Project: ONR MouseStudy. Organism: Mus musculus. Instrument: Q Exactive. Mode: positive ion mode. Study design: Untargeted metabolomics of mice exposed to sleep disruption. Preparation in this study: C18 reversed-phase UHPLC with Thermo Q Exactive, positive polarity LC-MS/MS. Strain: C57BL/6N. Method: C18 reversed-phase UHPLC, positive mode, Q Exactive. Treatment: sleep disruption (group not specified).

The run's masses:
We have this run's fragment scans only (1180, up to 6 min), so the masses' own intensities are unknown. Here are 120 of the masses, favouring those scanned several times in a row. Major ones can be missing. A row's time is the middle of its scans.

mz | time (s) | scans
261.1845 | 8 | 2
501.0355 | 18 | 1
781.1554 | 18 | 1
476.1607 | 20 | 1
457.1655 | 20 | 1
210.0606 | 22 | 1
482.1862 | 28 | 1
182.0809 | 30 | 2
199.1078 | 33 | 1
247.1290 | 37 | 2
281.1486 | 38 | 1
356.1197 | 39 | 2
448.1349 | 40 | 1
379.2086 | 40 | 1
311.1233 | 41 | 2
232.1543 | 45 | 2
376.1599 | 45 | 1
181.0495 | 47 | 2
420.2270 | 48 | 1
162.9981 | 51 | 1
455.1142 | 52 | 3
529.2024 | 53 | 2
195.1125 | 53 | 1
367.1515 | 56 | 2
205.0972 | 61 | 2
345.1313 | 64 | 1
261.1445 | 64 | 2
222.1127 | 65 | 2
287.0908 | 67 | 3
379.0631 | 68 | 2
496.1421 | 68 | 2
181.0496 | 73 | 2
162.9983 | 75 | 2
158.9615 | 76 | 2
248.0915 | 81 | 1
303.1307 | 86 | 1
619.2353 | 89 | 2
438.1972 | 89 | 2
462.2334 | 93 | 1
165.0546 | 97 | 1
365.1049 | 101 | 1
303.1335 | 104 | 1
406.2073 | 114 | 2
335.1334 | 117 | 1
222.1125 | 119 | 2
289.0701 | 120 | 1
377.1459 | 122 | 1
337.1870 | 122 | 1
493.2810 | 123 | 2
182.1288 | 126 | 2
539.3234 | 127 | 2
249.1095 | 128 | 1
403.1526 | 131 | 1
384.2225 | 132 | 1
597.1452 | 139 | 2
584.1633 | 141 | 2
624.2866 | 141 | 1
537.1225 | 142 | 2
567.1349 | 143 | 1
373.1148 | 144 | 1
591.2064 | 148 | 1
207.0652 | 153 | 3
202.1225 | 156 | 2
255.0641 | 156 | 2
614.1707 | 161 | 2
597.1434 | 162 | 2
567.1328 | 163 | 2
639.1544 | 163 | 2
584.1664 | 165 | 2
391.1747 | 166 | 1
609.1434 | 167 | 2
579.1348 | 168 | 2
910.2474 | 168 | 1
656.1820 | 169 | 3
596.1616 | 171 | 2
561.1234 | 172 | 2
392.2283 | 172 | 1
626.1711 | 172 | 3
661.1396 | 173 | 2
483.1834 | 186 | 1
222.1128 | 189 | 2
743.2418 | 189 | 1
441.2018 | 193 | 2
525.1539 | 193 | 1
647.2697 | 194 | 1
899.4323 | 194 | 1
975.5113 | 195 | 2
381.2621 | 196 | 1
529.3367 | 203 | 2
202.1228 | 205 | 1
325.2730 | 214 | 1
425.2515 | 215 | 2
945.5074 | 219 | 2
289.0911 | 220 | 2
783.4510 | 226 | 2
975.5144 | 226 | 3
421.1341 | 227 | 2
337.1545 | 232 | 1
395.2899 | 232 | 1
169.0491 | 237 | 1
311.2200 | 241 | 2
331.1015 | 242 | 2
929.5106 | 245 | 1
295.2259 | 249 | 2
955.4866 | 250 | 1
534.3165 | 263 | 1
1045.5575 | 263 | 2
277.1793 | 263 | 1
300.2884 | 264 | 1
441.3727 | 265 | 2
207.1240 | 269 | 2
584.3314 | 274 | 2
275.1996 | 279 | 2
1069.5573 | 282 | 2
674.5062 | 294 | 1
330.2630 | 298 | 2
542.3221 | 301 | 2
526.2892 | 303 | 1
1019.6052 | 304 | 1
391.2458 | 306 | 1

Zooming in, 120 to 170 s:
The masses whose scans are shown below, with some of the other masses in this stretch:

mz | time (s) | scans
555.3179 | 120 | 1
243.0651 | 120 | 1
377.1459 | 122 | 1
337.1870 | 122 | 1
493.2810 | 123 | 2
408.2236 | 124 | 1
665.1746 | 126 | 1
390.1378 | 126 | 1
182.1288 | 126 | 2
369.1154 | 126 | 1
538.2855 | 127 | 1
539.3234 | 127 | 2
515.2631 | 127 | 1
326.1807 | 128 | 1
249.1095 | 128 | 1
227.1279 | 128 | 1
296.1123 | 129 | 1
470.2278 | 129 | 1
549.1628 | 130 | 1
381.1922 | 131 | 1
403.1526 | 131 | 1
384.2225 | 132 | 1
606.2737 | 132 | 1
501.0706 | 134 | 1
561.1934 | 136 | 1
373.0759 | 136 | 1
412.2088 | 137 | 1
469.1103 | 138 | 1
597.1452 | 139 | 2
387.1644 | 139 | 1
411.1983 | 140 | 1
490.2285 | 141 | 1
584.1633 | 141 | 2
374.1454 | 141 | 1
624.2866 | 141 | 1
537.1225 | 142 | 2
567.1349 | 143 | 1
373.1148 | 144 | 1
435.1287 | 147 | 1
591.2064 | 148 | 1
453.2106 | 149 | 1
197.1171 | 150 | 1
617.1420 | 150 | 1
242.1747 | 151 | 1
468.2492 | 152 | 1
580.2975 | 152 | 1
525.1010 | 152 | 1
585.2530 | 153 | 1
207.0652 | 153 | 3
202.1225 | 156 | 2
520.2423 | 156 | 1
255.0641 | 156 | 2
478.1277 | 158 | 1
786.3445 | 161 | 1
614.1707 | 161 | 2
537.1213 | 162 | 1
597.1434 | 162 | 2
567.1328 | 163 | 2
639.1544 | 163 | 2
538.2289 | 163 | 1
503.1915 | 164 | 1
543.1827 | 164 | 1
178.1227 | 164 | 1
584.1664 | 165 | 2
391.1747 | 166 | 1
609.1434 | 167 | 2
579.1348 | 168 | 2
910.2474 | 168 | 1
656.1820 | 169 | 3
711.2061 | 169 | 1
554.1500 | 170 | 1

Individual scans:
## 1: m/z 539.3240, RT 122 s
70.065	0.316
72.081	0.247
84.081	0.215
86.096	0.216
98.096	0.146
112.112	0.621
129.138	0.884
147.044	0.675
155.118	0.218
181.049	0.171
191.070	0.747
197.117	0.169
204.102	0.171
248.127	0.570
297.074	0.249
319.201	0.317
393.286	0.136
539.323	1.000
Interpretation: Ion C30H43N4O5+, likely [M+H]+ of C30H42N4O5; structure open.
Peak formulas, by exact mass: 70.065 C4H8N+; 72.081 C4H10N+; 84.081 C5H10N+; 86.096 C5H12N+; 98.096 C6H12N+; 112.112 C7H14N+; 129.138 C7H17N2+; 147.044 C9H7O2+; 155.118 C8H15N2O+; 181.049 C9H9O4+; 191.070 C11H11O3+; 197.117 C11H17O3+; 204.102 C12H14NO2+; 248.127 C14H18NO3+; 319.201 C18H27N2O3+; 393.286 C21H37N4O3+; 539.323 precursor

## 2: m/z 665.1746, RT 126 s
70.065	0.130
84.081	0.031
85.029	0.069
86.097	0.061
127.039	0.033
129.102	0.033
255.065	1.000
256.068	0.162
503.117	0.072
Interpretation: By mass alone: 86.097 C5H12N+, 85.029 C4H5O2+, 70.065 C4H8N+.

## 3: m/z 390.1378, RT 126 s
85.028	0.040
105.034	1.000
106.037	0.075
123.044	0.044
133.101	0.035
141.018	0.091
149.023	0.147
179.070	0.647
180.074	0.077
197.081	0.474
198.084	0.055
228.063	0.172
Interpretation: Ion C16H24NO10+, likely [M+NH4]+ of C16H20O10; structure open.
Ranked candidates for C16H20O10 [M+NH4]+: O=C(OCC(O)COC1OC(C(=O)O)C(O)C(O)C1O)c1ccccc1, p=0.18; O=C(OCC(CO)OC1OC(C(=O)O)C(O)C(O)C1O)c1ccccc1 (in silico), p=0.12; not listed, p=0.70
Peak formulas, by exact mass: 85.028 C4H5O2+; 105.034 C7H5O+; 123.044 C7H7O2+; 141.018 C6H5O4+; 149.023 C8H5O3+; 179.070 C10H11O3+; 197.081 C10H13O4+; 228.063 C10H12O6+•

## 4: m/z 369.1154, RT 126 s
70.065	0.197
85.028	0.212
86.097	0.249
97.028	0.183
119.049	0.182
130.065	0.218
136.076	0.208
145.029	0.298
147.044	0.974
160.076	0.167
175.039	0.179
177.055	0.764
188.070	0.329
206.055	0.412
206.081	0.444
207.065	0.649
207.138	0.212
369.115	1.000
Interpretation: By mass alone: 130.065 C9H8N+, 97.028 C5H5O2+, 86.097 C5H12N+, 85.028 C4H5O2+, 70.065 C4H8N+.

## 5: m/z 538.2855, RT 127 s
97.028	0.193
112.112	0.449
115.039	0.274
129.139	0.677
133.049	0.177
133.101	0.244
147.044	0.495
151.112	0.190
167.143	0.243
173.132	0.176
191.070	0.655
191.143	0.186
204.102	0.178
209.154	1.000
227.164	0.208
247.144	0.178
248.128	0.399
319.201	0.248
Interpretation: Ion formula probably C24H44NO12+.
Peak formulas, by exact mass: 97.028 C5H5O2+; 115.039 C5H7O3+; 133.049 C5H9O4+; 133.101 C10H13+; 147.044 C9H7O2+; 151.112 C10H15O+; 167.143 C11H19O+; 173.132 C13H17+; 191.070 C11H11O3+; 191.143 C13H19O+; 204.102 C12H14NO2+; 209.154 C13H21O2+; 227.164 C13H23O3+; 248.128 C14H18NO3+

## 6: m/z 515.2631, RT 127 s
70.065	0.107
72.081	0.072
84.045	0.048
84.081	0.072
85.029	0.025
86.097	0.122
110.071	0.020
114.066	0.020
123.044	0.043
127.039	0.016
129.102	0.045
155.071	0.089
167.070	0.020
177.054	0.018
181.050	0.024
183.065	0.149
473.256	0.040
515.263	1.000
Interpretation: [M+Na]+ of C28H36N4O4; a weak lead is O=C1C2c3cc(ccc3OC2c2ccc(O)cc2)C2CC(O)=NCCCN1CCCCNCCCN2 or something close to it. Another ion of the same compound would help confirm this.
Peak formulas, by exact mass: 70.065 C4H8N+; 72.081 C4H10N+; 84.045 C4H6NO+; 84.081 C5H10N+; 85.029 C4H5O2+; 86.097 C5H12N+; 110.071 C5H8N3+; 114.066 C4H8N3O+; 123.044 C7H7O2+; 127.039 C6H7O3+; 129.102 C6H13N2O+; 155.071 C8H11O3+; 167.070 C9H11O3+; 177.054 C10H9O3+; 181.050 C9H9O4+; 473.256 C28H33N4O3+; 515.263 precursor

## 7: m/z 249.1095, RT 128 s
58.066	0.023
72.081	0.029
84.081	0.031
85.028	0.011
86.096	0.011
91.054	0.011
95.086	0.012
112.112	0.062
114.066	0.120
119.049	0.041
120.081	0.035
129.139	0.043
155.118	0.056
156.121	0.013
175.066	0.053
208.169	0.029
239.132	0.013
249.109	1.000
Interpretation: Candidate ion formulas, none certain: C8H18N4O3P+, score 0.10. By mass alone: 155.118 C8H15N2O+, 129.139 C7H17N2+, 120.081 C8H10N+, 114.066 C4H8N3O+, 112.112 C7H14N+, 95.086 C7H11+, 91.054 C7H7+, 86.096 C5H12N+, 85.028 C4H5O2+, 84.081 C5H10N+, 72.081 C4H10N+, 58.066 C3H8N+.

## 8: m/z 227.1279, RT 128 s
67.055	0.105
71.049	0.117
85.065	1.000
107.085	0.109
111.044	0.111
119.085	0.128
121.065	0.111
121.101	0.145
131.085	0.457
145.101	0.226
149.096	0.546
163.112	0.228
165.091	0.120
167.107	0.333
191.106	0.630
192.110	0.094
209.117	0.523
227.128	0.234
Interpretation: Level 3: C12H18O4 | [M+H]+ | 12-hydroxyjasmonic acid or isomer | C(C=CCCO)C1C(=O)CCC1CC(=O)O.
Peak formulas, by exact mass: 67.055 C5H7+; 71.049 C4H7O+; 85.065 C5H9O+; 111.044 C6H7O2+; 119.085 C9H11+; 131.085 C10H11+; 145.101 C11H13+; 149.096 C10H13O+; 163.112 C11H15O+; 165.091 C10H13O2+; 167.107 C10H15O2+; 191.106 C12H15O2+; 209.117 C12H17O3+; 227.128 precursor

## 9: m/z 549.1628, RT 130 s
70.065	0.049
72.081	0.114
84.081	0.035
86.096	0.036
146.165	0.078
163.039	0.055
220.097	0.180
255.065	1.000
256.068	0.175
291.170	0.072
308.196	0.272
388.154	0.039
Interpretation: By mass alone: 146.165 C7H20N3+, 72.081 C4H10N+.

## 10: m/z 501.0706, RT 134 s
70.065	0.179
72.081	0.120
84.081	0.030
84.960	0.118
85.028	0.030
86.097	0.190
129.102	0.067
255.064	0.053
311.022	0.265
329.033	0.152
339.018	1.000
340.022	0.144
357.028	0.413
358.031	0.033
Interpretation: Precursor loses C6H10O5 to 339.018. By mass alone: 129.102 C6H13N2O+, 86.097 C5H12N+, 72.081 C4H10N+, 70.065 C4H8N+.

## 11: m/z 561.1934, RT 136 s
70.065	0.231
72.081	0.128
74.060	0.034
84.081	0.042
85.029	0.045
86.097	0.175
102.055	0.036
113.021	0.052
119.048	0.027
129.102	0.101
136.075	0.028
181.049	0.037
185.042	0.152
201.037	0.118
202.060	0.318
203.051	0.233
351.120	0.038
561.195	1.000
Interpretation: By mass alone: 102.055 C4H8NO2+, 86.097 C5H12N+, 85.029 C4H5O2+, 84.081 C5H10N+, 74.060 C3H8NO+, 72.081 C4H10N+, 70.065 C4H8N+.

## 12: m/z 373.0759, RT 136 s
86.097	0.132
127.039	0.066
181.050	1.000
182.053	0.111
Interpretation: Candidate ion formulas, none certain: C12H19N2NaO8P+, score 0.54. The first would be C12H19N2O8P as [M+Na]+. By mass alone: 127.039 C6H7O3+, 86.097 C5H12N+.

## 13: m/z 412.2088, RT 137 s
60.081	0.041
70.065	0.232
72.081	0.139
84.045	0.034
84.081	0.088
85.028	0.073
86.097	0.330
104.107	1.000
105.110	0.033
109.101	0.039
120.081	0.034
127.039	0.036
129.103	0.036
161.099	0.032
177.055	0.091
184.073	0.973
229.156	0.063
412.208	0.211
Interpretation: Tentatively the lipid LPC 9:1;O (C17H34NO8P, [M+H]+).
Peak formulas, by exact mass: 60.081 C3H10N+; 70.065 C4H8N+; 72.081 C4H10N+; 84.081 C5H10N+; 85.028 C4H5O2+; 86.097 C5H12N+; 104.107 C5H14NO+; 177.055 C10H9O3+; 184.073 C5H15NO4P+; 412.208 precursor

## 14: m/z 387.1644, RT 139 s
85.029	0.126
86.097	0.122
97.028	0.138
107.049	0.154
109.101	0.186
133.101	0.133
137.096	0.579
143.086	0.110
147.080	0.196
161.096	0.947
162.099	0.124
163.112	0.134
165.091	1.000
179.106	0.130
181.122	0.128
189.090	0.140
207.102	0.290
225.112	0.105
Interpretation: Precursor loses C6H10O5 to 225.112, C6H12O6 to 207.102. By mass alone: 163.112 C11H15O+, 143.086 C11H11+, 137.096 C9H13O+, 133.101 C10H13+, 109.101 C8H13+, 86.097 C5H12N+, 85.029 C4H5O2+.

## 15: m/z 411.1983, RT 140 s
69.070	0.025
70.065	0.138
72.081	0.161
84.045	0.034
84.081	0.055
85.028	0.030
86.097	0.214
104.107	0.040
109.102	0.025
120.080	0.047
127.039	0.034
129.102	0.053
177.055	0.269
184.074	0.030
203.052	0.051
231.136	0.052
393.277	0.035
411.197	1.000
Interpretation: Precursor loses C6H12O6 to 231.136. By mass alone: 127.039 C6H7O3+, 120.080 C8H10N+, 109.102 C8H13+, 104.107 C5H14NO+, 86.097 C5H12N+, 85.028 C4H5O2+, 84.081 C5H10N+, 84.045 C4H6NO+, 72.081 C4H10N+, 70.065 C4H8N+, 69.070 C5H9+.

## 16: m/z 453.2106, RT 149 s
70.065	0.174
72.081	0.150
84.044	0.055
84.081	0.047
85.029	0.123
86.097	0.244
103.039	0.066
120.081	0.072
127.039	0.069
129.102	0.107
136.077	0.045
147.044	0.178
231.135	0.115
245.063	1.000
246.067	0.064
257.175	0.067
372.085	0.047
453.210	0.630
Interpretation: By mass alone: 129.102 C6H13N2O+, 120.081 C8H10N+, 103.039 C4H7O3+, 86.097 C5H12N+, 85.029 C4H5O2+, 84.044 C4H6NO+, 72.081 C4H10N+, 70.065 C4H8N+.

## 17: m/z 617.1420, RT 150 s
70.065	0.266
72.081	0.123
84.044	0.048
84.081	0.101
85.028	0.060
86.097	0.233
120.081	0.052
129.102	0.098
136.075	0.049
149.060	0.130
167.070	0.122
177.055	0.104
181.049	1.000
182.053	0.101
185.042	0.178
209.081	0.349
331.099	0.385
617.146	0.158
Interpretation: By mass alone: 120.081 C8H10N+, 86.097 C5H12N+, 85.028 C4H5O2+, 84.081 C5H10N+, 72.081 C4H10N+, 70.065 C4H8N+.

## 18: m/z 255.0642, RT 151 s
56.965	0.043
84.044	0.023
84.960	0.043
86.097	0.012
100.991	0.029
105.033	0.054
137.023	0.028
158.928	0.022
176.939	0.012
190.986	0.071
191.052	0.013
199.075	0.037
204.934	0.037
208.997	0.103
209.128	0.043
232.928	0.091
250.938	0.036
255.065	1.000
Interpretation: By mass alone: 86.097 C5H12N+, 84.044 C4H6NO+.

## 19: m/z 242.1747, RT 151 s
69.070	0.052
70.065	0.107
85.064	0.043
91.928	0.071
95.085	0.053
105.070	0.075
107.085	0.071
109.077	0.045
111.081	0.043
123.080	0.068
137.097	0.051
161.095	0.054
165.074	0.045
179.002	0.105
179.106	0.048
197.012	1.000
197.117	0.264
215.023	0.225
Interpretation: Ion formula probably C13H24NO3+. Another ion of the same compound would help confirm this. Some main peaks are unassigned, so the spectrum may be mixed.

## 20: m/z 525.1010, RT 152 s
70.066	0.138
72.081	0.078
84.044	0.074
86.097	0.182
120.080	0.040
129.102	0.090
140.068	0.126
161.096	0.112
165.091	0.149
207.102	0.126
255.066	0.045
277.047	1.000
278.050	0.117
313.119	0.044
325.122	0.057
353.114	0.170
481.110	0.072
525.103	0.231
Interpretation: By mass alone: 86.097 C5H12N+, 84.044 C4H6NO+, 72.081 C4H10N+, 70.066 C4H8N+.

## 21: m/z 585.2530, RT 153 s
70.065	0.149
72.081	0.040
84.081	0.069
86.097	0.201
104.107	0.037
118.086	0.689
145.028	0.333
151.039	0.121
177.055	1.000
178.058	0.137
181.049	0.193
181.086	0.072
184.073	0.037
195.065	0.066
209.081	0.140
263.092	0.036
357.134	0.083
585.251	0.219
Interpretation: By mass alone: 118.086 C5H12NO2+, 86.097 C5H12N+, 84.081 C5H10N+, 70.065 C4H8N+.

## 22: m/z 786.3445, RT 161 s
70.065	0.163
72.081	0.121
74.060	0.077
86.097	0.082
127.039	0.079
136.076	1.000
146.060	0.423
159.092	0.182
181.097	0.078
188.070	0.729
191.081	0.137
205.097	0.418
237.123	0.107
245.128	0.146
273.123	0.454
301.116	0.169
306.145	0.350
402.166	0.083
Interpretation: By mass alone: 159.092 C10H11N2+, 86.097 C5H12N+, 74.060 C3H8NO+, 72.081 C4H10N+, 70.065 C4H8N+.

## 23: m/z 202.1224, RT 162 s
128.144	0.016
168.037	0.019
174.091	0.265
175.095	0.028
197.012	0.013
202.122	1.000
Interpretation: Ion C13H16NO+, likely [M+H]+ of C13H15NO; structure open. Class: Quinolines and derivatives. This scan alone may not settle the call.
Ranked candidates for C13H15NO [M+H]+: 6-ethoxy-2,4-dimethylquinoline, CCOc1ccc2nc(C)cc(C)c2c1, p=0.41; not listed, p=0.59
Peak formulas, by exact mass: 174.091 C11H12NO+; 202.122 precursor

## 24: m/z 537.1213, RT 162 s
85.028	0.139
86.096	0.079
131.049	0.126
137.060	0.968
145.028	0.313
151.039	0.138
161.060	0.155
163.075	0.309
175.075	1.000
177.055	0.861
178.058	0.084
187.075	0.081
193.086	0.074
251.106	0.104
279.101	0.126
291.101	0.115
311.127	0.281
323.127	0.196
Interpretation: By mass alone: 86.096 C5H12N+, 85.028 C4H5O2+.

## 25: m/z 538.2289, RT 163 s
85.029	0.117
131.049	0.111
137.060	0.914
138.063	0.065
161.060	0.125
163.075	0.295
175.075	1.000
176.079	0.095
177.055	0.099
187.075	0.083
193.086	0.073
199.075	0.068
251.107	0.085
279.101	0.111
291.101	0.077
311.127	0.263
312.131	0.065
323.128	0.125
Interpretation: [M+NH4]+ of C26H32O11; a weak lead is COc1cc(C2Oc3c(OC)cc(C=CCO)cc3C2COC2OC(CO)C(O)C(O)C2O)ccc1O or something close to it. Class: 2-arylbenzofuran flavonoids.
Peak formulas, by exact mass: 85.029 C4H5O2+; 131.049 C9H7O+; 137.060 C8H9O2+; 161.060 C10H9O2+; 163.075 C10H11O2+; 175.075 C11H11O2+; 177.055 C10H9O3+; 187.075 C12H11O2+; 193.086 C11H13O3+; 199.075 C13H11O2+; 251.107 C17H15O2+; 279.101 C18H15O3+; 291.101 C19H15O3+; 311.127 C19H19O4+

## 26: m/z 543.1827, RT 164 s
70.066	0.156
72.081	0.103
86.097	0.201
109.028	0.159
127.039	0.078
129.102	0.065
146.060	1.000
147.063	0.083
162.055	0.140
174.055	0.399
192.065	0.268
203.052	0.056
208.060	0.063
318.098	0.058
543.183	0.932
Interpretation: Appears at about the same time as scan 25, and together they fit one molecule, C26H32O11, as [M+NH4]+ there and [M+Na]+ here. From this scan alone: By mass alone: 129.102 C6H13N2O+, 86.097 C5H12N+, 72.081 C4H10N+, 70.066 C4H8N+.

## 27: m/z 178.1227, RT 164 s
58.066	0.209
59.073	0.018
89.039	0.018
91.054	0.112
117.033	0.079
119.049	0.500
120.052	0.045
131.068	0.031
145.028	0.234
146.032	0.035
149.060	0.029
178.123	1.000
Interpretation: Ion C11H16NO+, likely [M]+ of C11H16NO; structure open. This scan alone may not settle the call.
Ranked candidates for C11H16NO [M]+: (3-formylphenyl)methyl-trimethylazanium, C[N+](C)(C)Cc1cccc(C=O)c1, p=0.23; trimethyl(phenacyl)azanium, C[N+](C)(C)CC(=O)c1ccccc1, p=0.13; (2-formylphenyl)methyl-trimethylazanium, C[N+](C)(C)Cc1ccccc1C=O, p=0.08; (4-formylphenyl)methyl-trimethylazanium, C[N+](C)(C)Cc1ccc(C=O)cc1, p=0.03; not listed, p=0.53
Peak formulas, by exact mass: 58.066 C3H8N+; 91.054 C7H7+; 119.049 C8H7O+; 178.123 precursor

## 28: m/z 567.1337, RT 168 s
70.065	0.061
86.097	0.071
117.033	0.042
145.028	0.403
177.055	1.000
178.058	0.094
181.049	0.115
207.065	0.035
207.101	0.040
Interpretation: Ion formula probably C25H27O15+.
Ranked candidates for C25H26O15 [M+H]+: COc1cc(C=CC(=O)OC(C(=O)O)C(O)C(O)C(OC(=O)c2cc(OC)c(O)c(OC)c2)C(=O)O)ccc1O (in silico), p=0.13; not listed, p=0.87
Peak formulas, by exact mass: 117.033 C8H5O+; 145.028 C9H5O2+; 177.055 C10H9O3+; 181.049 C9H9O4+; 207.101 C12H15O3+

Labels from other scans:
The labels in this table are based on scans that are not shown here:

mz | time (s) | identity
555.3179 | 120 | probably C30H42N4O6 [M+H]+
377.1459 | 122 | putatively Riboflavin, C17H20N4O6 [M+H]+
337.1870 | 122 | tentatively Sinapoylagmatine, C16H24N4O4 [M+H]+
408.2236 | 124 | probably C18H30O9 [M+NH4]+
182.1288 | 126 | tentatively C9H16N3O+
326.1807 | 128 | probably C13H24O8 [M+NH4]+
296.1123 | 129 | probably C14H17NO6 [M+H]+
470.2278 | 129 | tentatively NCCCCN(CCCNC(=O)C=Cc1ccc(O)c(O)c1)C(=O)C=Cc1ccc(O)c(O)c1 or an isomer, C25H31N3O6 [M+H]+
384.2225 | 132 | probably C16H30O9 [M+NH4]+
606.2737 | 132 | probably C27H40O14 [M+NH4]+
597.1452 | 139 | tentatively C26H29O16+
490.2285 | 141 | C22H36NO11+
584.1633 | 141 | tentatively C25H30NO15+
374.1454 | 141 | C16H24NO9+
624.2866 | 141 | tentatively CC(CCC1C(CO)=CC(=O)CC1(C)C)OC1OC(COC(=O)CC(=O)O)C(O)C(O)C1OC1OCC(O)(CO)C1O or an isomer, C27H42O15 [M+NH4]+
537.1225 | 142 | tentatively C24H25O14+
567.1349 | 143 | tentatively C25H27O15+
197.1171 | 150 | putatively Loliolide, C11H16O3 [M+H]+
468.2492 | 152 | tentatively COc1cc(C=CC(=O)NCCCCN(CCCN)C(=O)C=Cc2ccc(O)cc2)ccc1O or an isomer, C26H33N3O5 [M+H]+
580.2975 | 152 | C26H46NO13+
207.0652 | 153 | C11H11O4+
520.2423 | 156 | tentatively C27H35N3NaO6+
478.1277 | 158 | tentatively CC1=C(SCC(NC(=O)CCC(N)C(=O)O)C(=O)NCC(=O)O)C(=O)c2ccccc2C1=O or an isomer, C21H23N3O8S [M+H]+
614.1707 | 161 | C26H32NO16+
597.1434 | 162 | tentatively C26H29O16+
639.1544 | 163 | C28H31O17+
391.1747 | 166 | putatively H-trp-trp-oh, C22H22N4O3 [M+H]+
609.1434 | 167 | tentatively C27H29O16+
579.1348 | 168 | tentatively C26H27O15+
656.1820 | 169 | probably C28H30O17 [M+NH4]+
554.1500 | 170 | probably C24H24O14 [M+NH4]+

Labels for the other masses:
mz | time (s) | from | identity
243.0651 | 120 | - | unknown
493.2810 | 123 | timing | probably [M+H]+ of the molecule that gives 515.2631 (C28H36N4O4)
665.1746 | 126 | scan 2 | unknown
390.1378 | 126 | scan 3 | probably C16H20O10 [M+NH4]+
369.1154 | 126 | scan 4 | unknown
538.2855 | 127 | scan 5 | tentatively C24H44NO12+
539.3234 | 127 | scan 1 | probably C30H42N4O5 [M+H]+
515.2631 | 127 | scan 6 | tentatively O=C1C2c3cc(ccc3OC2c2ccc(O)cc2)C2CC(O)=NCCCN1CCCCNCCCN2 or an isomer, C28H36N4O4 [M+Na]+
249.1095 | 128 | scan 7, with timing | probably [M+Na]+ of the molecule that gives 227.1279 (tentatively 12-hydroxyjasmonic acid or an isomer)
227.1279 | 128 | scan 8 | tentatively 12-hydroxyjasmonic acid or an isomer, C12H18O4 [M+H]+
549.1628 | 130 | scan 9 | unknown
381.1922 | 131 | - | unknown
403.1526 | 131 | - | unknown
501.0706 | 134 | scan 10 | unknown
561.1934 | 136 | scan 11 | unknown
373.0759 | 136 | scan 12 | unknown
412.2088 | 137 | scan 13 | tentatively LPC 9:1;O, C17H34NO8P [M+H]+
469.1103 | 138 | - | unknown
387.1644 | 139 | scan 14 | unknown
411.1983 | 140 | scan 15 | unknown
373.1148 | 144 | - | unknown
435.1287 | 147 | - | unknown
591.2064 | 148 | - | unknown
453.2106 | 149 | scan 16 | unknown
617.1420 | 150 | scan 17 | unknown
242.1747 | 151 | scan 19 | tentatively C13H24NO3+ (the spectrum may be mixed)
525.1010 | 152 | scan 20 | unknown
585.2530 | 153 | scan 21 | unknown
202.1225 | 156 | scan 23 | probably C13H15NO [M+H]+
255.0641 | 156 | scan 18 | unknown
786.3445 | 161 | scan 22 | unknown
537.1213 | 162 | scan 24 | unknown
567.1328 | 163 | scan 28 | tentatively C25H27O15+
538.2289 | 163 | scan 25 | tentatively COc1cc(C2Oc3c(OC)cc(C=CCO)cc3C2COC2OC(CO)C(O)C(O)C2O)ccc1O or an isomer, C26H32O11 [M+NH4]+
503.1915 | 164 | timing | probably [M+H-H2O]+ of the molecule that gives 538.2289 (C26H32O11)
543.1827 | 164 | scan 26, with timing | probably [M+Na]+ of the molecule that gives 538.2289 (C26H32O11)
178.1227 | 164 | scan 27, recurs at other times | probably C11H16NO [M]+ (perhaps background, or a peak's tail)
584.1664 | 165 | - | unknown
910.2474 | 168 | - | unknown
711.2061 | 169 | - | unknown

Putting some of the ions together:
- At 127 s, 2 masses probably come from one molecule, tentatively O=C1C2c3cc(ccc3OC2c2ccc(O)cc2)C2CC(O)=NCCCN1CCCCNCCCN2 or an isomer (C28H36N4O4): 515.2631 [M+Na]+ and 493.2810 [M+H]+.
- At 128 s, 2 masses probably come from one molecule, tentatively 12-hydroxyjasmonic acid or an isomer (C12H18O4): 227.1279 [M+H]+ and 249.1095 [M+Na]+.
- At 163 s, 3 masses probably come from one molecule, tentatively COc1cc(C2Oc3c(OC)cc(C=CCO)cc3C2COC2OC(CO)C(O)C(O)C2O)ccc1O or an isomer (C26H32O11): 538.2289 [M+NH4]+, 543.1827 [M+Na]+ and 503.1915 [M+H-H2O]+.